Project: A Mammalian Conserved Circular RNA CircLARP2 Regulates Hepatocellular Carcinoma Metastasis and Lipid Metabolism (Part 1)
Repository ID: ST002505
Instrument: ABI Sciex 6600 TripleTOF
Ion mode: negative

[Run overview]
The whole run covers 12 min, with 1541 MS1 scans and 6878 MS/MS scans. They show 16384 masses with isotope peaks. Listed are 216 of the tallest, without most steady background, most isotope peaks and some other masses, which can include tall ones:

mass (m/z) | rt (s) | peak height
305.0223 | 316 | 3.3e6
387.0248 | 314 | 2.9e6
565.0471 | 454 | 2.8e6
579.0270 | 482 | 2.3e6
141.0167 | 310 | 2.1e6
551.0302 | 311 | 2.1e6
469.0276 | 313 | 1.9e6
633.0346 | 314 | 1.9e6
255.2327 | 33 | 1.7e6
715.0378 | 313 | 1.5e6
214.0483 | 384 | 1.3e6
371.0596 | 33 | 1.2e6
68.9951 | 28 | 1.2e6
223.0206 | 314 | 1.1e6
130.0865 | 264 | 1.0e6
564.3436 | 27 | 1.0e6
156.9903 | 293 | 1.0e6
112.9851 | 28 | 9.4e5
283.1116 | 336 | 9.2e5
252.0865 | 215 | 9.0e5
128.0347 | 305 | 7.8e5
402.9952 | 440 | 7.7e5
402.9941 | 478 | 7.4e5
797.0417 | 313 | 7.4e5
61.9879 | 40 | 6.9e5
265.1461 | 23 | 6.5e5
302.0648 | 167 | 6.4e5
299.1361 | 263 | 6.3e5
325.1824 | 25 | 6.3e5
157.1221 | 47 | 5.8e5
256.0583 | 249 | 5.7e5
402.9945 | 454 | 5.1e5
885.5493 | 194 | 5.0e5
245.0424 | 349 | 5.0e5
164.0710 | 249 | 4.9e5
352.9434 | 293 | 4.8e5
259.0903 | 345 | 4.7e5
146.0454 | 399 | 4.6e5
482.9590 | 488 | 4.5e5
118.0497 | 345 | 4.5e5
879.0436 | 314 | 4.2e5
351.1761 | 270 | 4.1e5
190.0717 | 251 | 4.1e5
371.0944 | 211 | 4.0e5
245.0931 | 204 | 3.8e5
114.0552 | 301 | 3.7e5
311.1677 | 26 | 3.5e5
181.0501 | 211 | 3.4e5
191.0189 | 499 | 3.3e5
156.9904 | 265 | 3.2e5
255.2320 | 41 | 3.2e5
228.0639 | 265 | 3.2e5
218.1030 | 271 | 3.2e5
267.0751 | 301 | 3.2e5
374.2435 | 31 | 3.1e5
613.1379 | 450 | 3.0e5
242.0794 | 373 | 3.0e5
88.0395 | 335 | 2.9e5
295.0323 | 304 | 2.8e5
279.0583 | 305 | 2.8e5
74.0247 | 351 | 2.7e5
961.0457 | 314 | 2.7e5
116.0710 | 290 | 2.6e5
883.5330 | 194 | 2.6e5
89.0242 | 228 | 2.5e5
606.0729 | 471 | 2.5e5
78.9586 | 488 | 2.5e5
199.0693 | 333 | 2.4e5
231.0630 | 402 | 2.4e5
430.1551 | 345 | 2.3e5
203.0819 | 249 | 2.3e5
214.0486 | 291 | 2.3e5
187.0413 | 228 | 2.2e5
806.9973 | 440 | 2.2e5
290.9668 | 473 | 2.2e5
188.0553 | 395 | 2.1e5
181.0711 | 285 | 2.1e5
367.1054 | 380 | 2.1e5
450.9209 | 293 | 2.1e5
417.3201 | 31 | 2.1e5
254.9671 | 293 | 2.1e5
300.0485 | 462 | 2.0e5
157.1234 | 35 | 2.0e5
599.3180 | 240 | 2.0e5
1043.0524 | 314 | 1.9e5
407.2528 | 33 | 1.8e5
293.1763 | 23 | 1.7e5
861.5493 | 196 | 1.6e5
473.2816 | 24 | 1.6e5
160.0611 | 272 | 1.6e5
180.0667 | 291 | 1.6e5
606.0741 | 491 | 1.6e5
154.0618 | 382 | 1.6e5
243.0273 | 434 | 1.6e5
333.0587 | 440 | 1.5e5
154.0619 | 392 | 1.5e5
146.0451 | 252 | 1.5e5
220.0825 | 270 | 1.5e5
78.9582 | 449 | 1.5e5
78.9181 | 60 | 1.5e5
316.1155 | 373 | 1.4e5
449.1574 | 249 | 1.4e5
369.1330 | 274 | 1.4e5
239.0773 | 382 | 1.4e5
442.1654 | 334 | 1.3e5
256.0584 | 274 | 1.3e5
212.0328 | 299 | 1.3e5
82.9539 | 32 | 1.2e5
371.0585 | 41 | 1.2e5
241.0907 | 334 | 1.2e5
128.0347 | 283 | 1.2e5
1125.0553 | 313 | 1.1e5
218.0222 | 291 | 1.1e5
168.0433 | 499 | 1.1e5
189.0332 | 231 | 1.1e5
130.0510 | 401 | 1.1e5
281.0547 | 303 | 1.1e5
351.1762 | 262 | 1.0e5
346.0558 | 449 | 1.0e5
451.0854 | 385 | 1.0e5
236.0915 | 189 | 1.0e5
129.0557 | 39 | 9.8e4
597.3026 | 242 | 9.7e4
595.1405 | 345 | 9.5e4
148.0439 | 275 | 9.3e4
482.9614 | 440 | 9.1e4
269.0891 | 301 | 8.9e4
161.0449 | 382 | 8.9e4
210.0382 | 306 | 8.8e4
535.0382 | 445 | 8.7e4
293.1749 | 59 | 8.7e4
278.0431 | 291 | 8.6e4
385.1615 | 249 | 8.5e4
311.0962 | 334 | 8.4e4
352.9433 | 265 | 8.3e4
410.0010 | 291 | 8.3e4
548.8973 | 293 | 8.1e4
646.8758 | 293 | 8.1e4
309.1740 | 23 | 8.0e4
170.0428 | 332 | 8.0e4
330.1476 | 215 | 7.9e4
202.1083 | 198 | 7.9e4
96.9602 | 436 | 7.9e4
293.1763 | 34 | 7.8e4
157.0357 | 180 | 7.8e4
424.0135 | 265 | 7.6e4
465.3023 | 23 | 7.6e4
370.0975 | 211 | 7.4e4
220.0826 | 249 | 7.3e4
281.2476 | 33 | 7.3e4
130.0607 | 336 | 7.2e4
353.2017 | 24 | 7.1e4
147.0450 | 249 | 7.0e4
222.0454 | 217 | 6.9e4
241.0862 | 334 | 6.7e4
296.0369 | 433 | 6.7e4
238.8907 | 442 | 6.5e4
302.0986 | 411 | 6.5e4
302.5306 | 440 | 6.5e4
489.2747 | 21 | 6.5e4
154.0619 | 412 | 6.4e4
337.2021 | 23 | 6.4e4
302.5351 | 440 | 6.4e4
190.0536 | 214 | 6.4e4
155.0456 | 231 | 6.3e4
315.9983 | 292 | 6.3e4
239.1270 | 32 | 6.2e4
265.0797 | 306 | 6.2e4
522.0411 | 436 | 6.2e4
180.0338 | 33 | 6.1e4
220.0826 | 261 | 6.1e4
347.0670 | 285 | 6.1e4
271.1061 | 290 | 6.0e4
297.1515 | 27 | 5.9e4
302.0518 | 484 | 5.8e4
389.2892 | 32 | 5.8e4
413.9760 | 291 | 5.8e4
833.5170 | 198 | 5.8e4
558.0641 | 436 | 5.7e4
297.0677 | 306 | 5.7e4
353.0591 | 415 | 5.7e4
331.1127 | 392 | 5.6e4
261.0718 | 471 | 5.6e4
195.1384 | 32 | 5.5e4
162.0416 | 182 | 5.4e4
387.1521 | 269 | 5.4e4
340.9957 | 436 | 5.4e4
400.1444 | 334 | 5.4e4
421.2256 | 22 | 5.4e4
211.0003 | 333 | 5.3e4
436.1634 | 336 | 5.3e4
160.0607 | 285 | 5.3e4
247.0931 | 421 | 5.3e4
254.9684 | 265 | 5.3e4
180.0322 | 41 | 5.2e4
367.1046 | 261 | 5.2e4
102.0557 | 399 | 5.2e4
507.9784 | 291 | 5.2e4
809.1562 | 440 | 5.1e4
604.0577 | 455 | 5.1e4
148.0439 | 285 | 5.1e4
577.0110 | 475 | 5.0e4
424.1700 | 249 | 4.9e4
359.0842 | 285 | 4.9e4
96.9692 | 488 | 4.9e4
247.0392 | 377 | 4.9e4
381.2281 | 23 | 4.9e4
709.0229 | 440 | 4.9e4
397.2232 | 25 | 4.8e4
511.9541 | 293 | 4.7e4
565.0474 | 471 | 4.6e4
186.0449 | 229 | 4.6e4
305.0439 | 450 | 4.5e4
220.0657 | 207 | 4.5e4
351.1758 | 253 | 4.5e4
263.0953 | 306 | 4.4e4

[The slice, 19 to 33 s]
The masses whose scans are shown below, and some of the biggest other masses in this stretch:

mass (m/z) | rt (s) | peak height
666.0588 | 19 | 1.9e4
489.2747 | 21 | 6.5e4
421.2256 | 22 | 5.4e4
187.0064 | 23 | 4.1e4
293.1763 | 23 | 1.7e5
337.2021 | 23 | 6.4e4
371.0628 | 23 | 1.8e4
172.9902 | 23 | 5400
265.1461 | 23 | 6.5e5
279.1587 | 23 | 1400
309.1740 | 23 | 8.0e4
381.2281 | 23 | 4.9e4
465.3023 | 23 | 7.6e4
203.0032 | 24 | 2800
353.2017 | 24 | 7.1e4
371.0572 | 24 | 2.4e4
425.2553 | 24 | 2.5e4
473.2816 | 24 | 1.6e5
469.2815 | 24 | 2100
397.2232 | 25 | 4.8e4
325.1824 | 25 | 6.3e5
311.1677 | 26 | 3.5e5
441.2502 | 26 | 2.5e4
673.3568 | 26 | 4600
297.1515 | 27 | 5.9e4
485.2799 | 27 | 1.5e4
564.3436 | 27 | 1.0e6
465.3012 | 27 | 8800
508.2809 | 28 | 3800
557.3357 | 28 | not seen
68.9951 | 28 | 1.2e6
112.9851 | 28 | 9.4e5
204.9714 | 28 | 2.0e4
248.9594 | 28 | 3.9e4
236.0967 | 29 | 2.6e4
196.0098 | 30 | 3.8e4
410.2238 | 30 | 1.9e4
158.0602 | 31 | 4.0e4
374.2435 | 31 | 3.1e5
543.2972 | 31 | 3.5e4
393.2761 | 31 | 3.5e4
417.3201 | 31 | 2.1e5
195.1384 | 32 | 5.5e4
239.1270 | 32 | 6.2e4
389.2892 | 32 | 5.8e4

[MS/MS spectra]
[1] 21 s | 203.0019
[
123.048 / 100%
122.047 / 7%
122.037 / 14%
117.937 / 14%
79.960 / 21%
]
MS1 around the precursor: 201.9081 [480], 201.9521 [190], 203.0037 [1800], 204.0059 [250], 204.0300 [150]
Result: The ion is C7H7O5S-. This scan alone may not settle the call. Some main peaks are unassigned, so the spectrum may be mixed.

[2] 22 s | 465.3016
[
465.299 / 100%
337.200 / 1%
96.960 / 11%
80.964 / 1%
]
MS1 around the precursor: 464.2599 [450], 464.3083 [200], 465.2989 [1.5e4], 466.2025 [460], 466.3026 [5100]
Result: [M-H]- of C27H46O4S; a weak lead is cholesterol sulfate, CC(C)CCCC(C)C1CCC2C3CC=C4CC(OS(=O)(=O)O)CCC4(C)C3CCC12C or something close to it. (p = 0.52).
Structure candidates for C27H46O4S [M-H]-, most likely first: cholesterol sulfate, CC(C)CCCC(C)C1CCC2C3CC=C4CC(OS(=O)(=O)O)CCC4(C)C3CCC12C 0.41; none of these 0.59

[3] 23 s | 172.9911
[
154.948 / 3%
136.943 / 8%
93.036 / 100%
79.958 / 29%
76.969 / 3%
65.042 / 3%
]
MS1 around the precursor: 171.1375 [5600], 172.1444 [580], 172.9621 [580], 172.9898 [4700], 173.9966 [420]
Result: Ion C6H5O4S-, likely [M-H]- of C6H6O4S; structure open. (p = 0.86).
Structure candidates for C6H6O4S [M-H]-, most likely first: O-phenolsulfonic acid, O=S(=O)(O)c1ccccc1O 0.20; Phenylsulfate, O=S(=O)(O)Oc1ccccc1 0.18; Phenolsulfonic acid, O=S(=O)(O)c1ccc(O)cc1 0.09; m-Phenolsulfonic acid, O=S(=O)(O)c1cccc(O)c1 0.09; 4-oxocyclohexa-1,5-diene-1-sulfonic acid, O=C1C=CC(S(=O)(=O)O)=CC1 0.08; none of these 0.36

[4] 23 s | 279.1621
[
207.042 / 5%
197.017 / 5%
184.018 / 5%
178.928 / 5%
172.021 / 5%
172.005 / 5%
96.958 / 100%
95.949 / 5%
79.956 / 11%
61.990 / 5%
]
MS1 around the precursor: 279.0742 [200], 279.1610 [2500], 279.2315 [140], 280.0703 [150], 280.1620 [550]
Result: Likely calcium adduct ion: CaC15H27O2-. (p = 0.83)

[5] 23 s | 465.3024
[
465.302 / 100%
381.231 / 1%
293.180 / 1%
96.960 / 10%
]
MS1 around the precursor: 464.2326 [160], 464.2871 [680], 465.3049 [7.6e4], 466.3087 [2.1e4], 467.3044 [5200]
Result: Ion formula probably C27H45O4S-. (p = 0.54)

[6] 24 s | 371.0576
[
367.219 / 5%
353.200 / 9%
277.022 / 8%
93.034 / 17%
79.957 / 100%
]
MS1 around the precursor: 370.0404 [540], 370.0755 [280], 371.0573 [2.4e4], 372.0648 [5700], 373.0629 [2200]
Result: Ion C19H15O6S-, likely [M-H]- of C19H16O6S; structure open. (p = 0.95).
Structure candidates for C19H16O6S [M-H]-, most likely first: 2-[hydroxy-bis(4-hydroxyphenyl)methyl]benzenesulfonic acid, O=S(=O)(O)c1ccccc1C(O)(c1ccc(O)cc1)c1ccc(O)cc1 0.29; O=S(=O)(O)C(Oc1ccccc1)(Oc1ccccc1)Oc1ccccc1 (in silico) 0.07; none of these 0.64

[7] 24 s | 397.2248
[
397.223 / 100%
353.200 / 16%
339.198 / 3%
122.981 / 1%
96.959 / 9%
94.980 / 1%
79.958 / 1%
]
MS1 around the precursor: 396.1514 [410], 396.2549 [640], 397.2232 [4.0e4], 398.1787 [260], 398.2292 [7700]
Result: [M+CH3COO]- of C16H34O5S; a weak lead is 2-tetradecoxyethyl hydrogen sulfate, CCCCCCCCCCCCCCOCCOS(=O)(=O)O or something close to it. Another ion of the same compound would help confirm this. (p = 0.62)

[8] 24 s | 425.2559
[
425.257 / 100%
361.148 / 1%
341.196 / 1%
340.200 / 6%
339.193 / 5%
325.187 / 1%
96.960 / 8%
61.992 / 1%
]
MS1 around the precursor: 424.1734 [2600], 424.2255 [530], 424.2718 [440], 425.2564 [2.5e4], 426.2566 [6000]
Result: The ion is C20H41O7S-. This scan alone may not settle the call.

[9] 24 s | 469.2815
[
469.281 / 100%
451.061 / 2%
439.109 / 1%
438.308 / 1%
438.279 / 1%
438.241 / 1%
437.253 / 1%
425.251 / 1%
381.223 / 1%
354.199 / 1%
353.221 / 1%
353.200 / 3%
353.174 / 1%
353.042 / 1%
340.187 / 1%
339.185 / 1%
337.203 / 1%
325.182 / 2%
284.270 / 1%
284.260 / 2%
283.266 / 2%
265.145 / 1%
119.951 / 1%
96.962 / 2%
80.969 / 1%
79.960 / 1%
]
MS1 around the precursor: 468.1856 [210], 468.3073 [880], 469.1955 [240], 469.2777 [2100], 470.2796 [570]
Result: Mass differences fit CH5N to 438.241, CH4O to 437.253.

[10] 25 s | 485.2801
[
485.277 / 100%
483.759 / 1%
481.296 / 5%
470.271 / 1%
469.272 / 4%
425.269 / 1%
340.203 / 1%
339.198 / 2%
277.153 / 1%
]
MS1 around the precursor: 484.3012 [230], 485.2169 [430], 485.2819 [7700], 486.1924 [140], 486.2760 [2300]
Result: Ion formula probably C22H45O9S-. Another ion of the same compound would help confirm this.

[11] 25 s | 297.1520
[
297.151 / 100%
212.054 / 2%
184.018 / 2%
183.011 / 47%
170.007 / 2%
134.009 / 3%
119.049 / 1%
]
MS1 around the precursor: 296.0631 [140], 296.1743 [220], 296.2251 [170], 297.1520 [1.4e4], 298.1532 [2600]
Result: Ion C16H25O3S-, likely [M-H]- of C16H26O3S; structure open. (p = 0.99). Class: Benzene and substituted derivatives.
Structure candidates for C16H26O3S [M-H]-, most likely first: 4-decan-3-ylbenzenesulfonic acid, CCCCCCCC(CC)c1ccc(S(=O)(=O)O)cc1 0.19; 4-decan-2-ylbenzenesulfonic acid, CCCCCCCCC(C)c1ccc(S(=O)(=O)O)cc1 0.07; 4-decylbenzenesulfonic acid, CCCCCCCCCCc1ccc(S(=O)(=O)O)cc1 0.05; 4-decan-5-ylbenzenesulfonic acid, CCCCCC(CCCC)c1ccc(S(=O)(=O)O)cc1 0.04; C10-LAS, CCCCCCC(CCC)c1ccc(S(=O)(=O)O)cc1 0.04; none of these 0.61

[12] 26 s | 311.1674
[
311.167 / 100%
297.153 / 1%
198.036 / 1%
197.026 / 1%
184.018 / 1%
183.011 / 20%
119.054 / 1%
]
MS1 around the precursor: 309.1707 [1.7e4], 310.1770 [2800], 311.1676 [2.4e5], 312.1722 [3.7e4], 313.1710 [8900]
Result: Ion C17H27O3S-, likely [M-H]- of C17H28O3S; structure open. (p = 0.99).
Structure candidates for C17H28O3S [M-H]-, most likely first: 4-undecan-3-ylbenzenesulfonic acid, CCCCCCCCC(CC)c1ccc(S(=O)(=O)O)cc1 0.13; 4-undecan-6-ylbenzenesulfonic acid, CCCCCC(CCCCC)c1ccc(S(=O)(=O)O)cc1 0.11; C11-LAS, CCCCCCC(CCCC)c1ccc(S(=O)(=O)O)cc1 0.07; 4-undecan-2-ylbenzenesulfonic acid, CCCCCCCCCC(C)c1ccc(S(=O)(=O)O)cc1 0.07; none of these 0.62

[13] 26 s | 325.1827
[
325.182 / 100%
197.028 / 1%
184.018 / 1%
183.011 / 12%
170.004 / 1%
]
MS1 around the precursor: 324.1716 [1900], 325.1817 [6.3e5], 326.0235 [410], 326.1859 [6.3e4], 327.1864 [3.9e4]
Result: Ion C18H29O3S-, likely [M-H]- of C18H30O3S; structure open. (p = 1.00). Class: Benzene and substituted derivatives.
Structure candidates for C18H30O3S [M-H]-, most likely first: 4-dodecan-3-ylbenzenesulfonic acid, CCCCCCCCCC(CC)c1ccc(S(=O)(=O)O)cc1 0.17; 4-dodecan-6-ylbenzenesulfonic acid, CCCCCCC(CCCCC)c1ccc(S(=O)(=O)O)cc1 0.12; 4-dodecan-2-ylbenzenesulfonic acid, CCCCCCCCCCC(C)c1ccc(S(=O)(=O)O)cc1 0.06; Dodecylbenzenesulfonic acid, CCCCCCCCCCCCc1ccc(S(=O)(=O)O)cc1 0.05; none of these 0.60

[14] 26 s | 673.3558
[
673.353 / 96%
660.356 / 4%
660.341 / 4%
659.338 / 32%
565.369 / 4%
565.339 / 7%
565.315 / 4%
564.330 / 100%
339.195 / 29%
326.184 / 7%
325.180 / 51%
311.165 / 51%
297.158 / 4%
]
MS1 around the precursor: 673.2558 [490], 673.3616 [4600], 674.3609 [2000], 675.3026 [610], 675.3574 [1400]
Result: Appears at about the same time as scan 13, and together they fit one molecule, C18H30O3S, as [M-H]- there and [2M+Na-2H]- here. Without that clue: Candidate ion formulas, none certain: C37H54O9P- 0.08.

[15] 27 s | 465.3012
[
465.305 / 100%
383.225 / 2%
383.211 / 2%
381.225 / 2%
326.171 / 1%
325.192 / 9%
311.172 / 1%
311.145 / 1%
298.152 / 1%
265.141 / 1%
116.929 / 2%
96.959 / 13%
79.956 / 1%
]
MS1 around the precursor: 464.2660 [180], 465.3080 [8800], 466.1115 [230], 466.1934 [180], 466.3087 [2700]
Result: [M-H]- of C27H46O4S; a weak lead is cholesterol sulfate, CC(C)CCCC(C)C1CCC2C3CC=C4CC(OS(=O)(=O)O)CCC4(C)C3CCC12C or something close to it. (p = 0.60).
Structure candidates for C27H46O4S [M-H]-, most likely first: cholesterol sulfate, CC(C)CCCC(C)C1CCC2C3CC=C4CC(OS(=O)(=O)O)CCC4(C)C3CCC12C 0.39; none of these 0.61

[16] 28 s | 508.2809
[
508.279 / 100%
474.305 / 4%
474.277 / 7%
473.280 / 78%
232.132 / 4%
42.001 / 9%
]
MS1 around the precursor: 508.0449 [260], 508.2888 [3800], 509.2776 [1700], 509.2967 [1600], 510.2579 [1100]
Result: Candidate ion formulas, none certain: C27H43NO6P- 0.15.

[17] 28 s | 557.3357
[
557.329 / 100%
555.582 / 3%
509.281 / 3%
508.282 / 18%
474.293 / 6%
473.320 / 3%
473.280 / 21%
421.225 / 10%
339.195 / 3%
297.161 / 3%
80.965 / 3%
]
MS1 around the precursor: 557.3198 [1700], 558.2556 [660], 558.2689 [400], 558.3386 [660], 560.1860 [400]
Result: Candidate ion formulas, none certain: C28H50N2O7P- 0.24.

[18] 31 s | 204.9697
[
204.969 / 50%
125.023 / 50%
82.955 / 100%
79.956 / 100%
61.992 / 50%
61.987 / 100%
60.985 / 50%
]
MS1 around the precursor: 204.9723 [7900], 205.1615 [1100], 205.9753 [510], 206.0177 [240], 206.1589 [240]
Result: Reads as inorganic or metal-containing ion. (p = 0.65)

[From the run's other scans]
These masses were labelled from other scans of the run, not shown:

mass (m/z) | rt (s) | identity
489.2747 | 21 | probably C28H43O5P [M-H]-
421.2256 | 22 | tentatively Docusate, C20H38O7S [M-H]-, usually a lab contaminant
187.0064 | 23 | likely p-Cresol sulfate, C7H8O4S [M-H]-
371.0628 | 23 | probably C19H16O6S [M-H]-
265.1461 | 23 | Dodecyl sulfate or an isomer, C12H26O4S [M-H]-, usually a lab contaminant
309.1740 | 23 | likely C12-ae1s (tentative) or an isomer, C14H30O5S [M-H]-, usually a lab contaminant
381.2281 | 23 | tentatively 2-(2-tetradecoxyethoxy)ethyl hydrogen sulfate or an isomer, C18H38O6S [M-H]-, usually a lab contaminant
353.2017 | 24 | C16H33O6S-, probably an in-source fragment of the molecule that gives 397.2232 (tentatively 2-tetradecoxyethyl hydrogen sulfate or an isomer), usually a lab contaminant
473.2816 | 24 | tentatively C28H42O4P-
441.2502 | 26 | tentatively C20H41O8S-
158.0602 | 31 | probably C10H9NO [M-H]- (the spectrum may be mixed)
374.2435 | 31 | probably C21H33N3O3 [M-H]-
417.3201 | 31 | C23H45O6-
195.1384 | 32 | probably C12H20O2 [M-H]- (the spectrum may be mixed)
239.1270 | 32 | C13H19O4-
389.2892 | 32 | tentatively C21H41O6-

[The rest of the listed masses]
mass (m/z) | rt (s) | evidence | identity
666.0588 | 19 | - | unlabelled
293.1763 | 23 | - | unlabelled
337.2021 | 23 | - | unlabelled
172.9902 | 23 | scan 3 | probably C6H6O4S [M-H]-
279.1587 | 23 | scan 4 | probably a calcium adduct ion
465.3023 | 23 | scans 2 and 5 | tentatively cholesterol sulfate or an isomer, C27H46O4S [M-H]-
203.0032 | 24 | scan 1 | probably C7H7O5S- (the spectrum may be mixed)
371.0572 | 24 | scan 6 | probably C19H16O6S [M-H]-
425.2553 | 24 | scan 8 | probably C20H41O7S-
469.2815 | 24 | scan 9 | unlabelled
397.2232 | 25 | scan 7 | tentatively 2-tetradecoxyethyl hydrogen sulfate or an isomer, C16H34O5S [M+CH3COO]-, usually a lab contaminant
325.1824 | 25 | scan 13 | probably C18H30O3S [M-H]-
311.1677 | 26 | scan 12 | probably C17H28O3S [M-H]-
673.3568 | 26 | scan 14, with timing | probably [2M+Na-2H]- of the molecule that gives 325.1824 (C18H30O3S)
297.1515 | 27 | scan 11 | probably C16H26O3S [M-H]-
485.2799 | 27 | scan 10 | tentatively C22H45O9S-
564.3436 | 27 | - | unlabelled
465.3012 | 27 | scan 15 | tentatively cholesterol sulfate or an isomer, C27H46O4S [M-H]-
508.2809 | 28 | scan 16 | unlabelled
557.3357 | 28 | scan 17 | unlabelled
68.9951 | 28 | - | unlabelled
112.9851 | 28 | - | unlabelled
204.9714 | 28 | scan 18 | probably an inorganic or metal-containing ion
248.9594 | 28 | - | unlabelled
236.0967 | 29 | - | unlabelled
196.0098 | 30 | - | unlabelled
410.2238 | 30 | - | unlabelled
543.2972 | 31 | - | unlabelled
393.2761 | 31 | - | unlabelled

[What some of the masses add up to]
- At 25 s, 2 masses probably come from one molecule, tentatively 2-tetradecoxyethyl hydrogen sulfate or an isomer (C16H34O5S), usually a lab contaminant: 397.2232 [M+CH3COO]- and 353.2017 fragment.
- At 25 s, 2 masses probably come from one molecule, C18H30O3S: 325.1824 [M-H]- and 673.3568 [2M+Na-2H]-.